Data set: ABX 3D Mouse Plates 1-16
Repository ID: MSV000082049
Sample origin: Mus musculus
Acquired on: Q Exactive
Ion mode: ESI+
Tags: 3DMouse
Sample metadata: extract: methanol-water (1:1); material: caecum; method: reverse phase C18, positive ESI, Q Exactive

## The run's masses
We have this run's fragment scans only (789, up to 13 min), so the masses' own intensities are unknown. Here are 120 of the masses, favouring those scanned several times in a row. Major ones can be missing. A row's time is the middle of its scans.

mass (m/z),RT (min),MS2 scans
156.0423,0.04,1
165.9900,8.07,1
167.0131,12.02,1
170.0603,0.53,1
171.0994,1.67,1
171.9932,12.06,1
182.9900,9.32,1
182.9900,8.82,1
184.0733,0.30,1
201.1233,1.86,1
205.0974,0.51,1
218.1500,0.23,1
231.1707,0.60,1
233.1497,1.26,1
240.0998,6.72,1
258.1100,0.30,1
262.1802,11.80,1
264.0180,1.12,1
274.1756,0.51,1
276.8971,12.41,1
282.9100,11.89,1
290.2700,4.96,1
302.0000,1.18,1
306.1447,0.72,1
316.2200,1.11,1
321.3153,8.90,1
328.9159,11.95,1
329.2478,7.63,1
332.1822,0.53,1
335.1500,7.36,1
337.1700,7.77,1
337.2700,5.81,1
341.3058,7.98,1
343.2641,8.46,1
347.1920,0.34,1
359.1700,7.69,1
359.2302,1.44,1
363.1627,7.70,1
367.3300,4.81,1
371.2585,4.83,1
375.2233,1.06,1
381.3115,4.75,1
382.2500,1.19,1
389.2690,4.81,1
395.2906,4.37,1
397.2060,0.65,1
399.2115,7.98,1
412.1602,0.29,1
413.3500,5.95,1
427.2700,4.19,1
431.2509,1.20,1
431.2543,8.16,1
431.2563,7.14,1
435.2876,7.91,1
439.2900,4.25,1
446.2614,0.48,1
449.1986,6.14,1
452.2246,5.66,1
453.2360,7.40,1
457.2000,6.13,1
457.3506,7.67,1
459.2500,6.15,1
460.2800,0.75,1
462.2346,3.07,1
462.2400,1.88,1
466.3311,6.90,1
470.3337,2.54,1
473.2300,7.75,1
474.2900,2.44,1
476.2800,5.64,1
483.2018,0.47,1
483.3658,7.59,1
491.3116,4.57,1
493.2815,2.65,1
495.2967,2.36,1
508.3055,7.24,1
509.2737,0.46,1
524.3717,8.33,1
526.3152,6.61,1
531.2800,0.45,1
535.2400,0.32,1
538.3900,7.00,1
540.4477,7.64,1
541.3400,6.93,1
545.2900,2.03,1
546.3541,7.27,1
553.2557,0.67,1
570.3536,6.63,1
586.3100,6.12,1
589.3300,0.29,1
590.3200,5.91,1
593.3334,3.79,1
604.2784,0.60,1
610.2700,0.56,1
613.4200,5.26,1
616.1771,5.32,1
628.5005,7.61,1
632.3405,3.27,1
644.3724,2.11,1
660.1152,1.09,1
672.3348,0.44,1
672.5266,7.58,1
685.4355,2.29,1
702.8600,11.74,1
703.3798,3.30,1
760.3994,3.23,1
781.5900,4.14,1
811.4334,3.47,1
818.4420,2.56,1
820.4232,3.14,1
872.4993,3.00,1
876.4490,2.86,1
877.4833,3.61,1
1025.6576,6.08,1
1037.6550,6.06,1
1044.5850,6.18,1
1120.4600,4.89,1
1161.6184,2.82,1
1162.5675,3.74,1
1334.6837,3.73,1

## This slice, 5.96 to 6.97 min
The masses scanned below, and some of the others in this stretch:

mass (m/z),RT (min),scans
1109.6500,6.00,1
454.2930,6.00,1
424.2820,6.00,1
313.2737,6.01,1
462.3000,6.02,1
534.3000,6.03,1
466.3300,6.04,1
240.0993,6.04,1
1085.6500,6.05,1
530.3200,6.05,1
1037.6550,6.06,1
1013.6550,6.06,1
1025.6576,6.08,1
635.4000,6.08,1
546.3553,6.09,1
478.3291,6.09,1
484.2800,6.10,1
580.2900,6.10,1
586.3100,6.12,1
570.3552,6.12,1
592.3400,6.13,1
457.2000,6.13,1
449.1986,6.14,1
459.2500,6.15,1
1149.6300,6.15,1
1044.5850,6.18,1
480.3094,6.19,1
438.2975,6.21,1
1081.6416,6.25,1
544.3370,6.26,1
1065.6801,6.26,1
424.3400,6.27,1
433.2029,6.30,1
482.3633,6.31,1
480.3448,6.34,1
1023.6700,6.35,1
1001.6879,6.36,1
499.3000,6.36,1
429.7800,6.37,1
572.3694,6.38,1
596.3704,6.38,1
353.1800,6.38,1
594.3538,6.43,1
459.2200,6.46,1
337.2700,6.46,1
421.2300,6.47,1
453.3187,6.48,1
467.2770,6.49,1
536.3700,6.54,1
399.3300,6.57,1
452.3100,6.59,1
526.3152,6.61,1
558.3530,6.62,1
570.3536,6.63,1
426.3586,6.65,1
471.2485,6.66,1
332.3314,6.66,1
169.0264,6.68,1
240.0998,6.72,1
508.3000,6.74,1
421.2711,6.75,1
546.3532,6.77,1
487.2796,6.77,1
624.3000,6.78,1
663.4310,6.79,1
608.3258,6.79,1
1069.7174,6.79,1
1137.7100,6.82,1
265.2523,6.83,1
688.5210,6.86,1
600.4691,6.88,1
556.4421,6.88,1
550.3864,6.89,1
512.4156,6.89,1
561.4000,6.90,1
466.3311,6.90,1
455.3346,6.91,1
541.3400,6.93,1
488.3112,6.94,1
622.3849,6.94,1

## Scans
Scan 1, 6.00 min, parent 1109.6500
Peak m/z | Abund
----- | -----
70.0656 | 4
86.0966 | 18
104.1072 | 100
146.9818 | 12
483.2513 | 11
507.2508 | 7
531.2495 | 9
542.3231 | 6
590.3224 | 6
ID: Best ion formula, uncertain: C56H100N2NaO14P2+. Estimated probability 0.64.
Peak assignments:
- m/z 70.0656 C4H8N+
- m/z 86.0966 C5H12N+
- m/z 104.1072 C5H14NO+
- m/z 146.9818 C2H5NaO4P+

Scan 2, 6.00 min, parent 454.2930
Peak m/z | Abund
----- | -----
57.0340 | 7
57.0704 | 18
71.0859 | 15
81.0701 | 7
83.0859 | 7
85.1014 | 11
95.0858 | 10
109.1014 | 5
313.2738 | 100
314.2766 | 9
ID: lysophosphatidylethanolamine; LPE 16:0; C21H44NO7P; [M+H]+.
Peak assignments:
- m/z 57.0340 C3H5O+
- m/z 57.0704 C4H9+
- m/z 71.0859 C5H11+
- m/z 81.0701 C6H9+
- m/z 83.0859 C6H11+
- m/z 85.1014 C6H13+
- m/z 95.0858 C7H11+
- m/z 109.1014 C8H13+
- m/z 313.2738 C19H37O3+

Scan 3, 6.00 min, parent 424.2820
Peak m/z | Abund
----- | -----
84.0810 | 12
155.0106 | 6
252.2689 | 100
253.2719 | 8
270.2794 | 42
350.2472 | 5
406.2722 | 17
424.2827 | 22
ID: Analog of LPE O-16:1; mass difference -14.0157, -CH2. That gives C20H42NO6P ([M+H]+). Reads as one CH2 fewer (demethylated form or lower homolog).
Peak assignments:
- m/z 84.0810 C5H10N+
- m/z 155.0106 C3H8O5P+
- m/z 252.2689 C17H34N+
- m/z 270.2794 C17H36NO+
- m/z 406.2722 C20H41NO5P+
- m/z 424.2827 C20H43NO6P+ (precursor)

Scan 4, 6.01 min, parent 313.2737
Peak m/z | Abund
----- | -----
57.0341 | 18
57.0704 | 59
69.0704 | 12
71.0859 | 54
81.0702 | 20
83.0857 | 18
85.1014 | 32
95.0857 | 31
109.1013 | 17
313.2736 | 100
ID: Composition C19H37O3+; not identified further. Estimated probability 1.00. Class: Glycerolipids. Possibly formed in the source.
Peak assignments:
- m/z 57.0341 C3H5O+
- m/z 57.0704 C4H9+
- m/z 69.0704 C5H9+
- m/z 71.0859 C5H11+
- m/z 81.0702 C6H9+
- m/z 83.0857 C6H11+
- m/z 85.1014 C6H13+
- m/z 95.0857 C7H11+
- m/z 109.1013 C8H13+
- m/z 313.2736 C19H37O3+ (precursor)

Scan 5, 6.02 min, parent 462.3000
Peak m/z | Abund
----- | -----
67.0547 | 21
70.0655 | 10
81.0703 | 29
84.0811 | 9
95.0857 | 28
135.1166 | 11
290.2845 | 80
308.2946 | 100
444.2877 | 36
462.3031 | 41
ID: Probably LPE O-18:3, C23H44NO6P, as [M+H]+. Estimated probability 0.82.
Peak assignments:
- m/z 67.0547 C5H7+
- m/z 70.0655 C4H8N+
- m/z 81.0703 C6H9+
- m/z 84.0811 C5H10N+
- m/z 95.0857 C7H11+
- m/z 135.1166 C10H15+
- m/z 290.2845 C20H36N+
- m/z 308.2946 C20H38NO+
- m/z 444.2877 C23H43NO5P+
- m/z 462.3031 C23H45NO6P+ (precursor)

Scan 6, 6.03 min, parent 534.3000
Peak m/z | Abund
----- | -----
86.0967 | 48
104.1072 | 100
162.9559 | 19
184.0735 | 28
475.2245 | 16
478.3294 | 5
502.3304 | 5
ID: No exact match. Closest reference: LPC 16:0 ([M+Na]+ 518.3217), shifted by +15.9772 (+S -O). That gives C24H50NO6PS ([M+Na]+). Treat the relationship as a lead only.
Peak assignments:
- m/z 86.0967 C5H12N+
- m/z 104.1072 C5H14NO+
- m/z 475.2245 C21H41NaO6PS+

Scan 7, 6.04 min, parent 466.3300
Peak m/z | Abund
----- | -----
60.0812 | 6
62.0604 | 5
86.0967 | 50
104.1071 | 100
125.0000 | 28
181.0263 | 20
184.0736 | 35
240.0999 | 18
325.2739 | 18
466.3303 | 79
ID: [M+H]+ of LPC O-15:1, C23H48NO6P. Estimated probability 0.97.
Peak assignments:
- m/z 60.0812 C3H10N+
- m/z 62.0604 C2H8NO+
- m/z 86.0967 C5H12N+
- m/z 104.1071 C5H14NO+
- m/z 125.0000 C2H6O4P+
- m/z 181.0263 C5H10O5P+
- m/z 184.0736 C5H15NO4P+
- m/z 240.0999 C8H19NO5P+
- m/z 325.2739 C20H37O3+
- m/z 466.3303 C23H49NO6P+ (precursor)

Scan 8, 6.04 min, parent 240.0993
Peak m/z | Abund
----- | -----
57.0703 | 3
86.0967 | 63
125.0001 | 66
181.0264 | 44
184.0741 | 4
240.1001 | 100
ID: [M]+ of C8H19NO5P; a weak lead is C[N+](C)(C)CCOP(=O)(O)OCCC=O or something close to it. Estimated probability 0.50. Class: Organic phosphoric acids and derivatives.
Peak assignments:
- m/z 57.0703 C4H9+
- m/z 86.0967 C5H12N+
- m/z 125.0001 C2H6O4P+
- m/z 181.0264 C5H10O5P+
- m/z 184.0741 C5H15NO4P+
- m/z 240.1001 C8H19NO5P+ (precursor)

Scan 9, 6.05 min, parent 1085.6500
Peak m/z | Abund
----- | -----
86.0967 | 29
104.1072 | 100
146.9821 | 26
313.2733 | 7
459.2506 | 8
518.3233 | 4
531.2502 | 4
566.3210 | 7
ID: Tentatively the lipid LPC 19:3 (C27H50NO7P, [2M+Na]+). This ion alone may not settle the call. Estimated probability 0.55.
Peak assignments:
- m/z 86.0967 C5H12N+
- m/z 104.1072 C5H14NO+
- m/z 146.9821 C2H5NaO4P+

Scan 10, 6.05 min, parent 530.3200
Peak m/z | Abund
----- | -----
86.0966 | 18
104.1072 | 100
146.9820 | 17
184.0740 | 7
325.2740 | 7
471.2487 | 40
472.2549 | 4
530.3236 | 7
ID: Tentatively the lipid LPC 17:1 (C25H50NO7P, [M+Na]+). Estimated probability 0.66.
Peak assignments:
- m/z 86.0966 C5H12N+
- m/z 104.1072 C5H14NO+
- m/z 146.9820 C2H5NaO4P+
- m/z 325.2740 C20H37O3+
- m/z 471.2487 C22H41NaO7P+
- m/z 530.3236 C25H50NNaO7P+ (precursor)

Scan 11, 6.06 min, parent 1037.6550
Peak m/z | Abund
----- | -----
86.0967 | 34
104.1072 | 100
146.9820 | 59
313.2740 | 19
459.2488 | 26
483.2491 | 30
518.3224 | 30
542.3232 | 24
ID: Probably LPC 17:1, C25H50NO7P, as [2M+Na]+. This ion alone may not settle the call. Estimated probability 0.71.
Peak assignments:
- m/z 86.0967 C5H12N+
- m/z 104.1072 C5H14NO+
- m/z 146.9820 C2H5NaO4P+

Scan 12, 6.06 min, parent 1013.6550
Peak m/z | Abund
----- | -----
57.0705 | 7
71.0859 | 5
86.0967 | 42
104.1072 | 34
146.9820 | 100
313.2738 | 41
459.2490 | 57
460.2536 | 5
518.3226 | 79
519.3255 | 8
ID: Composition C48H100N2NaO14P2+; not identified further. Estimated probability 0.96. Class: Glycerophospholipids.
Peak assignments:
- m/z 57.0705 C4H9+
- m/z 71.0859 C5H11+
- m/z 86.0967 C5H12N+
- m/z 104.1072 C5H14NO+
- m/z 146.9820 C2H5NaO4P+

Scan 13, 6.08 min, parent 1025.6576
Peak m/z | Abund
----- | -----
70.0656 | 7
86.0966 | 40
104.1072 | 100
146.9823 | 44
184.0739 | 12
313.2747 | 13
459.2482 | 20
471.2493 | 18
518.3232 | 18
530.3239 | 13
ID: By mass alone: 104.1072 C5H14NO+, 86.0966 C5H12N+, 70.0656 C4H8N+. Possible markers: 104.1072 (choline).

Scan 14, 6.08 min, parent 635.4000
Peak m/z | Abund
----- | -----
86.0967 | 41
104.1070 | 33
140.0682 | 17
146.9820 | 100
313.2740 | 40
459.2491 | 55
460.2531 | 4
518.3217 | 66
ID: By mass alone: 104.1070 C5H14NO+, 86.0967 C5H12N+. Possible markers: 104.1070 (choline), 86.0967 (leucine or isoleucine immonium).

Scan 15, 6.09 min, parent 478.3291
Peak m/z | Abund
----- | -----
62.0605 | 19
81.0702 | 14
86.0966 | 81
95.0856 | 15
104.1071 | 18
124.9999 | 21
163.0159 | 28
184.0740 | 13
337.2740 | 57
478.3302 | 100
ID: Probably LPC 16:0, C24H50NO7P, as [M+H-H2O]+. Estimated probability 0.80.
Peak assignments:
- m/z 62.0605 C2H8NO+
- m/z 81.0702 C6H9+
- m/z 86.0966 C5H12N+
- m/z 95.0856 C7H11+
- m/z 104.1071 C5H14NO+
- m/z 124.9999 C2H6O4P+
- m/z 163.0159 C5H8O4P+
- m/z 184.0740 C5H15NO4P+
- m/z 337.2740 C21H37O3+
- m/z 478.3302 C24H49NO6P+ (precursor)

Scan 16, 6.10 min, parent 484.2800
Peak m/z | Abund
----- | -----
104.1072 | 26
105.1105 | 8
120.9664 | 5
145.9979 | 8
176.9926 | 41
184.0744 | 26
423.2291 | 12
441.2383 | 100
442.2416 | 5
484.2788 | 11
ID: Comes out with scan 5, and together they fit one molecule, C23H44NO6P, as [M+H]+ there and [M+Na]+ here. Tentatively the lipid LPE O-18:3 (C23H44NO6P, [M+Na]+). Estimated probability 0.64.
Peak assignments:
- m/z 104.1072 C5H14NO+
- m/z 145.9979 C2H6NNaO3P+
- m/z 176.9926 C3H7NaO5P+
- m/z 423.2291 C21H37NaO5P+
- m/z 441.2383 C21H39NaO6P+
- m/z 484.2788 C23H44NNaO6P+ (precursor)

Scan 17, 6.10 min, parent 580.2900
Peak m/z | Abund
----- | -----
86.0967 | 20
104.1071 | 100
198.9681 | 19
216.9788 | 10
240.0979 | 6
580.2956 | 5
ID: Tentative formulas, best first: C34H46NO3S2+ 0.11; C28H47NNaO8S+ 0.08. By mass alone: 104.1071 C5H14NO+, 86.0967 C5H12N+. Possible markers: 104.1071 (choline), 86.0967 (leucine or isoleucine immonium).

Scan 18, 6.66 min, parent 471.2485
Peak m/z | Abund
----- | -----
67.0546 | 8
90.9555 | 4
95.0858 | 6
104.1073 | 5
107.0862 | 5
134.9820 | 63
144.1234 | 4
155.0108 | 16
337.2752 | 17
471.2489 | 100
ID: Likely formula C22H41O7P ([M+Na]+, ion C22H41NaO7P+). Estimated probability 0.90. Class: Glycerophospholipids. A better scan would help confirm this.
Peak assignments:
- m/z 67.0546 C5H7+
- m/z 95.0858 C7H11+
- m/z 107.0862 C8H11+
- m/z 134.9820 CH5NaO4P+
- m/z 337.2752 C21H37O3+
- m/z 471.2489 C22H41NaO7P+ (precursor)
Candidates for C22H41O7P [M+Na]+, with the chance of each:
- CCCCCC=CCC=CCCCCCCCC(=O)OCC(O)COP(=O)(O)OC 0.37
- CCCCCC=CCC=CCCCCCCCC(=O)OC(CO)COP(=O)(O)OC (in silico) 0.04
- not listed 0.59

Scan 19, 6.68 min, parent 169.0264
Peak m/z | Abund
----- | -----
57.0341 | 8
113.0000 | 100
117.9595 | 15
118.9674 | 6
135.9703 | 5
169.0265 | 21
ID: Likely formula C4H9O5P ([M+H]+, ion C4H10O5P+). Estimated probability 0.84. Class: Organic phosphoric acids and derivatives. A better scan would help confirm this.
Peak assignments:
- m/z 57.0341 C3H5O+
- m/z 113.0000 CH6O4P+
- m/z 169.0265 C4H10O5P+ (precursor)
Candidates for C4H9O5P [M+H]+, with the chance of each:
- methyl oxiran-2-ylmethyl hydrogen phosphate, COP(=O)(O)OCC1CO1 0.12
- COP1(=O)OCC(O)CO1 0.03
- not listed 0.85

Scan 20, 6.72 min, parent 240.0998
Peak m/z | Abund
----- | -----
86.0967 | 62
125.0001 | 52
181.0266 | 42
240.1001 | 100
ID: [M]+ of C8H19NO5P; a weak lead is C[N+](C)(C)CCOP(=O)(O)OCCC=O or something close to it. Estimated probability 0.50. Class: Organic phosphoric acids and derivatives.
Peak assignments:
- m/z 86.0967 C5H12N+
- m/z 125.0001 C2H6O4P+
- m/z 181.0266 C5H10O5P+
- m/z 240.1001 C8H19NO5P+ (precursor)

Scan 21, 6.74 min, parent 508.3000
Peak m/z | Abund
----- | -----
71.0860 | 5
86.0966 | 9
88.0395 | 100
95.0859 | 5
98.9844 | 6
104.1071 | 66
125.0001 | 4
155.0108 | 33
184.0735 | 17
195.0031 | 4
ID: Best ion formula, uncertain: C24H47NO8P+. Estimated probability 0.81. Class: Glycerophospholipids.
Peak assignments:
- m/z 71.0860 C5H11+
- m/z 86.0966 C5H12N+
- m/z 88.0395 C3H6NO2+
- m/z 95.0859 C7H11+
- m/z 98.9844 H4O4P+
- m/z 104.1071 C5H14NO+
- m/z 125.0001 C2H6O4P+
- m/z 155.0108 C3H8O5P+
- m/z 184.0735 C5H15NO4P+

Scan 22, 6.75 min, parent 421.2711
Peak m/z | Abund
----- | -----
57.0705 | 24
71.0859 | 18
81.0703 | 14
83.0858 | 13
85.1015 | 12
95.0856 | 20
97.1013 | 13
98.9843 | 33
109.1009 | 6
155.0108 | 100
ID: Best ion formula, uncertain: C21H42O6P+. Estimated probability 0.74. Class: Glycerophospholipids.
Peak assignments:
- m/z 57.0705 C4H9+
- m/z 71.0859 C5H11+
- m/z 81.0703 C6H9+
- m/z 83.0858 C6H11+
- m/z 85.1015 C6H13+
- m/z 95.0856 C7H11+
- m/z 97.1013 C7H13+
- m/z 98.9843 H4O4P+
- m/z 109.1009 C8H13+
- m/z 155.0108 C3H8O5P+
Candidates for C21H41O6P [M+H]+, with the chance of each:
- CPA(18:0/0:0), CCCCCCCCCCCCCCCCCC(=O)OCC1COP(=O)(O)O1 0.41
- not listed 0.59

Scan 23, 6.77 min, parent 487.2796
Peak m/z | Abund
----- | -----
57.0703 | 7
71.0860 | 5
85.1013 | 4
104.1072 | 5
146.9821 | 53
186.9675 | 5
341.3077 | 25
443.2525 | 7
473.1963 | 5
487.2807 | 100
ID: Best ion formula, uncertain: C23H45NaO7P+. Estimated probability 0.57.
Peak assignments:
- m/z 57.0703 C4H9+
- m/z 71.0860 C5H11+
- m/z 85.1013 C6H13+
- m/z 146.9821 C2H5NaO4P+
- m/z 443.2525 C21H41NaO6P+
- m/z 487.2807 C23H45NaO7P+ (precursor)
Candidates for C23H45O7P [M+Na]+, with the chance of each:
- CCCCCCCCCCCCCCCCCC(=O)OCC(O)COP1(=O)OCCO1 (in silico) 0.14
- not listed 0.86

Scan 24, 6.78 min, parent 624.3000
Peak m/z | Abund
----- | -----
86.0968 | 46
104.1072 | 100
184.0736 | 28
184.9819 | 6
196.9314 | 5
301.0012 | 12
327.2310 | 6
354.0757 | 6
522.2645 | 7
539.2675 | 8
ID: By mass alone: 104.1072 C5H14NO+, 86.0968 C5H12N+. Possible markers: 104.1072 (choline).

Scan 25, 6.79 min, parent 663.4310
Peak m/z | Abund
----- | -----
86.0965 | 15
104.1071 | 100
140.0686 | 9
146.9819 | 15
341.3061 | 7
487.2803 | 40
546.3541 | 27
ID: Best ion formula, uncertain: C31H65N2NaO9P+. This ion alone may not settle the call. Estimated probability 0.67.
Peak assignments:
- m/z 86.0965 C5H12N+
- m/z 104.1071 C5H14NO+
- m/z 140.0686 C5H11NNaO2+
- m/z 146.9819 C2H5NaO4P+

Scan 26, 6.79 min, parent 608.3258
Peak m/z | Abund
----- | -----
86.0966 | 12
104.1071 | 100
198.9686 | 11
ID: By mass alone: 104.1071 C5H14NO+, 86.0966 C5H12N+. Possible markers: 104.1071 (choline).

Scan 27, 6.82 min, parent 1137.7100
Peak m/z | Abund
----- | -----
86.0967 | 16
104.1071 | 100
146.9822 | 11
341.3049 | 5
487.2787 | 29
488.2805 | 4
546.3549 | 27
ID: By mass alone: 104.1071 C5H14NO+, 86.0967 C5H12N+. Possible markers: 104.1071 (choline), 86.0967 (leucine or isoleucine immonium).

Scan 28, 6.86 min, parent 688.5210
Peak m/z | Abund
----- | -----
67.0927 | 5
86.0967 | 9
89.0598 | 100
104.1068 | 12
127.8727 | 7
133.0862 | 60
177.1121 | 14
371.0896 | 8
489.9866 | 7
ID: [M+NH4]+ of C34H70O12; a weak lead is CCCCCCCCCCCCOCCOCCOCCOCCOCCOCCOCCOCCOCCOCCOCCO or something close to it. Estimated probability 0.67. Class: Organooxygen compounds.
Peak assignments:
- m/z 89.0598 C4H9O2+
- m/z 133.0862 C6H13O3+
- m/z 177.1121 C8H17O4+

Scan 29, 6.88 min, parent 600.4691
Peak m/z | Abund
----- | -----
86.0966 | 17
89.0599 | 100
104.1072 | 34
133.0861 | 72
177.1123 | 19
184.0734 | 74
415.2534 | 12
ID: By mass alone: 133.0861 C6H13O3+, 104.1072 C5H14NO+, 89.0599 C4H9O2+, 86.0966 C5H12N+. Possible markers: 133.0861 (polyethylene glycol unit), 104.1072 (choline), 89.0599 (polyethylene glycol unit).

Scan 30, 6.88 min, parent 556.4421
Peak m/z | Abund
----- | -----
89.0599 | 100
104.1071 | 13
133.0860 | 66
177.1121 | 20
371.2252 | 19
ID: [M+NH4]+ of C28H58O9; probably Octaethylene glycol monododecyl ether, CCCCCCCCCCCCOCCOCCOCCOCCOCCOCCOCCOCCO or a near isomer. Estimated probability 0.74. Class: Organooxygen compounds.
Peak assignments:
- m/z 89.0599 C4H9O2+
- m/z 133.0860 C6H13O3+
- m/z 177.1121 C8H17O4+

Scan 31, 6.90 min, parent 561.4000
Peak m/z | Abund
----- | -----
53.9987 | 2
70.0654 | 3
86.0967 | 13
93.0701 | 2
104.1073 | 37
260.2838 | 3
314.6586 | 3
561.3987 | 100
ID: By mass alone: 104.1073 C5H14NO+, 93.0701 C7H9+, 86.0967 C5H12N+, 70.0654 C4H8N+. Possible markers: 104.1073 (choline), 86.0967 (leucine or isoleucine immonium).

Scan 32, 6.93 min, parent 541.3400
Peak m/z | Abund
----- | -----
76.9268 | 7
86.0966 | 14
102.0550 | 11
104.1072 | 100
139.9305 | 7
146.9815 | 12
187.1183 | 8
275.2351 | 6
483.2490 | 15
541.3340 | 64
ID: By mass alone: 104.1072 C5H14NO+, 102.0550 C4H8NO2+, 86.0966 C5H12N+. Possible markers: 104.1072 (choline).

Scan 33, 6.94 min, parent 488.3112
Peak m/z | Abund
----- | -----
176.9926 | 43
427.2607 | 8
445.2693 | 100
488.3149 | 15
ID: Probably LPE O-18:1, C23H48NO6P, as [M+Na]+. Estimated probability 0.72.
Peak assignments:
- m/z 176.9926 C3H7NaO5P+
- m/z 427.2607 C21H41NaO5P+
- m/z 445.2693 C21H43NaO6P+
- m/z 488.3149 C23H48NNaO6P+ (precursor)

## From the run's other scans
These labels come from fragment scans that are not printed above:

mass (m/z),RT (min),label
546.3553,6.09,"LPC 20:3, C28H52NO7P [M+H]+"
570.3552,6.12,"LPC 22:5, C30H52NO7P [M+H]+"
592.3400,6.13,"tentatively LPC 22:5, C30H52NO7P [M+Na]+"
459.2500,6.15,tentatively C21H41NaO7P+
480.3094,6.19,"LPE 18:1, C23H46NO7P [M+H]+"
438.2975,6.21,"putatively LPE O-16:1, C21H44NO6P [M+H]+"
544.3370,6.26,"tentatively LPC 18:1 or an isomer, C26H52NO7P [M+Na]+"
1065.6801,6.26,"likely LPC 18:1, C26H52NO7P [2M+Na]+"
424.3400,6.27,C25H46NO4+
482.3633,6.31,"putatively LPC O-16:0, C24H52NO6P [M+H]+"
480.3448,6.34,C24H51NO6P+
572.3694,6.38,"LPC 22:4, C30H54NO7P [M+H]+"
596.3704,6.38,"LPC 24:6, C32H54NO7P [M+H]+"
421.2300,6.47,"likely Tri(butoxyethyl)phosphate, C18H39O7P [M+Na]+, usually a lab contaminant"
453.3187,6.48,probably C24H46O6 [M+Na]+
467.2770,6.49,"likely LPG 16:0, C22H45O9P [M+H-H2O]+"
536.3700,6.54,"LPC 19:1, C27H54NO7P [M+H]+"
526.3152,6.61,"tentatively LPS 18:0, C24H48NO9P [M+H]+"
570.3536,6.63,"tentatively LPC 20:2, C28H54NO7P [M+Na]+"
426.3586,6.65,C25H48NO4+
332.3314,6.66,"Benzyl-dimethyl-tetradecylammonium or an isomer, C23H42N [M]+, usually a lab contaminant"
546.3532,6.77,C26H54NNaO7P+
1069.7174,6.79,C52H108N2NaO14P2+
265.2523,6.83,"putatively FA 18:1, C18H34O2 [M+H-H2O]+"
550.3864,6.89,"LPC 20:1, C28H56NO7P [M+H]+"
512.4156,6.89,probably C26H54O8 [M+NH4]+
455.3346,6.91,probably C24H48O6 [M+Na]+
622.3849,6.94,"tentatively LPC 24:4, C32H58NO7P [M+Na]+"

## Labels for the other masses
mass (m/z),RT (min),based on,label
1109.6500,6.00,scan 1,tentatively C56H100N2NaO14P2+
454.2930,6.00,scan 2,"LPE 16:0, C21H44NO7P [M+H]+"
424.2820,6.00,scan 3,probably C20H42NO6P [M+H]+
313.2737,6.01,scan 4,C19H37O3+
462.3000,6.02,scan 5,"likely LPE O-18:3, C23H44NO6P [M+H]+"
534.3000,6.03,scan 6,probably C24H50NO6PS [M+Na]+
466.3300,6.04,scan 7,"LPC O-15:1, C23H48NO6P [M+H]+"
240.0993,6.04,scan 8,"tentatively C[N+](C)(C)CCOP(=O)(O)OCCC=O or an isomer, C8H19NO5P [M]+"
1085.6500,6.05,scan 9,"tentatively LPC 19:3, C27H50NO7P [2M+Na]+"
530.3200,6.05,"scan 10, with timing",probably [M+Na]+ of the molecule that gives 1037.6550 (likely LPC 17:1)
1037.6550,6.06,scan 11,"likely LPC 17:1, C25H50NO7P [2M+Na]+"
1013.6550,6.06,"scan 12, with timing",probably [2M+Na]+ of the molecule that gives 478.3291 (likely LPC 16:0)
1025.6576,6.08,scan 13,unknown
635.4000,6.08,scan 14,unknown
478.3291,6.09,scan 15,"likely LPC 16:0, C24H50NO7P [M+H-H2O]+"
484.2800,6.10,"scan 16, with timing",probably [M+Na]+ of the molecule that gives 462.3000 (likely LPE O-18:3)
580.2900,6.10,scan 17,unknown
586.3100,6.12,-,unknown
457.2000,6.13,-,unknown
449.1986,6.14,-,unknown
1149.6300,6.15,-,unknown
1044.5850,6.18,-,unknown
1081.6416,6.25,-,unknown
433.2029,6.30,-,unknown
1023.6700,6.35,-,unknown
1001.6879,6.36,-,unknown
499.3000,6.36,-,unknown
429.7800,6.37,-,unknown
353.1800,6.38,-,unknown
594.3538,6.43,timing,probably [M+Na]+ of the molecule that gives 572.3694 (LPC 22:4)
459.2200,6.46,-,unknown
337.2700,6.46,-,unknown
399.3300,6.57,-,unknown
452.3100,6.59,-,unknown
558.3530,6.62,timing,probably [M+Na]+ of the molecule that gives 536.3700 (LPC 19:1)
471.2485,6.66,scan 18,probably C22H41O7P [M+Na]+
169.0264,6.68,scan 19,probably C4H9O5P [M+H]+
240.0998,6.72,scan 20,"tentatively C[N+](C)(C)CCOP(=O)(O)OCCC=O or an isomer, C8H19NO5P [M]+"
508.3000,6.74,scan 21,tentatively C24H47NO8P+
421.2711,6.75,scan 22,tentatively C21H42O6P+
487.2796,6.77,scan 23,tentatively C23H45NaO7P+
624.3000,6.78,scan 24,unknown
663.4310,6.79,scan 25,tentatively C31H65N2NaO9P+
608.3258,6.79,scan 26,unknown
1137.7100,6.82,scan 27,unknown
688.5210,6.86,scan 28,"tentatively CCCCCCCCCCCCOCCOCCOCCOCCOCCOCCOCCOCCOCCOCCOCCO or an isomer, C34H70O12 [M+NH4]+, usually a lab contaminant"
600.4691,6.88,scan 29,unknown
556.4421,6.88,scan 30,"likely Octaethylene glycol monododecyl ether or an isomer, C28H58O9 [M+NH4]+, usually a lab contaminant"
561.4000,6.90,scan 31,unknown
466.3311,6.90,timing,probably [M+H]+ of the molecule that gives 488.3112 (likely LPE O-18:1)
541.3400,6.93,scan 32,unknown
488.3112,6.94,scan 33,"likely LPE O-18:1, C23H48NO6P [M+Na]+"

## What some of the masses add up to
- At 6.02 min, 2 masses probably come from one molecule, likely LPE O-18:3 (C23H44NO6P): 462.3000 [M+H]+ and 484.2800 [M+Na]+.
- At 6.06 min, 2 masses probably come from one molecule, likely LPC 17:1 (C25H50NO7P): 1037.6550 [2M+Na]+ and 530.3200 [M+Na]+.
- At 6.09 min, 2 masses probably come from one molecule, likely LPC 16:0 (C24H50NO7P): 478.3291 [M+H-H2O]+ and 1013.6550 [2M+Na]+.
- At 6.38 min, 2 masses probably come from one molecule, LPC 22:4 (C30H54NO7P): 572.3694 [M+H]+ and 594.3538 [M+Na]+.
- At 6.54 min, 2 masses probably come from one molecule, LPC 19:1 (C27H54NO7P): 536.3700 [M+H]+ and 558.3530 [M+Na]+.
- At 6.94 min, 2 masses probably come from one molecule, likely LPE O-18:1 (C23H48NO6P): 488.3112 [M+Na]+ and 466.3311 [M+H]+.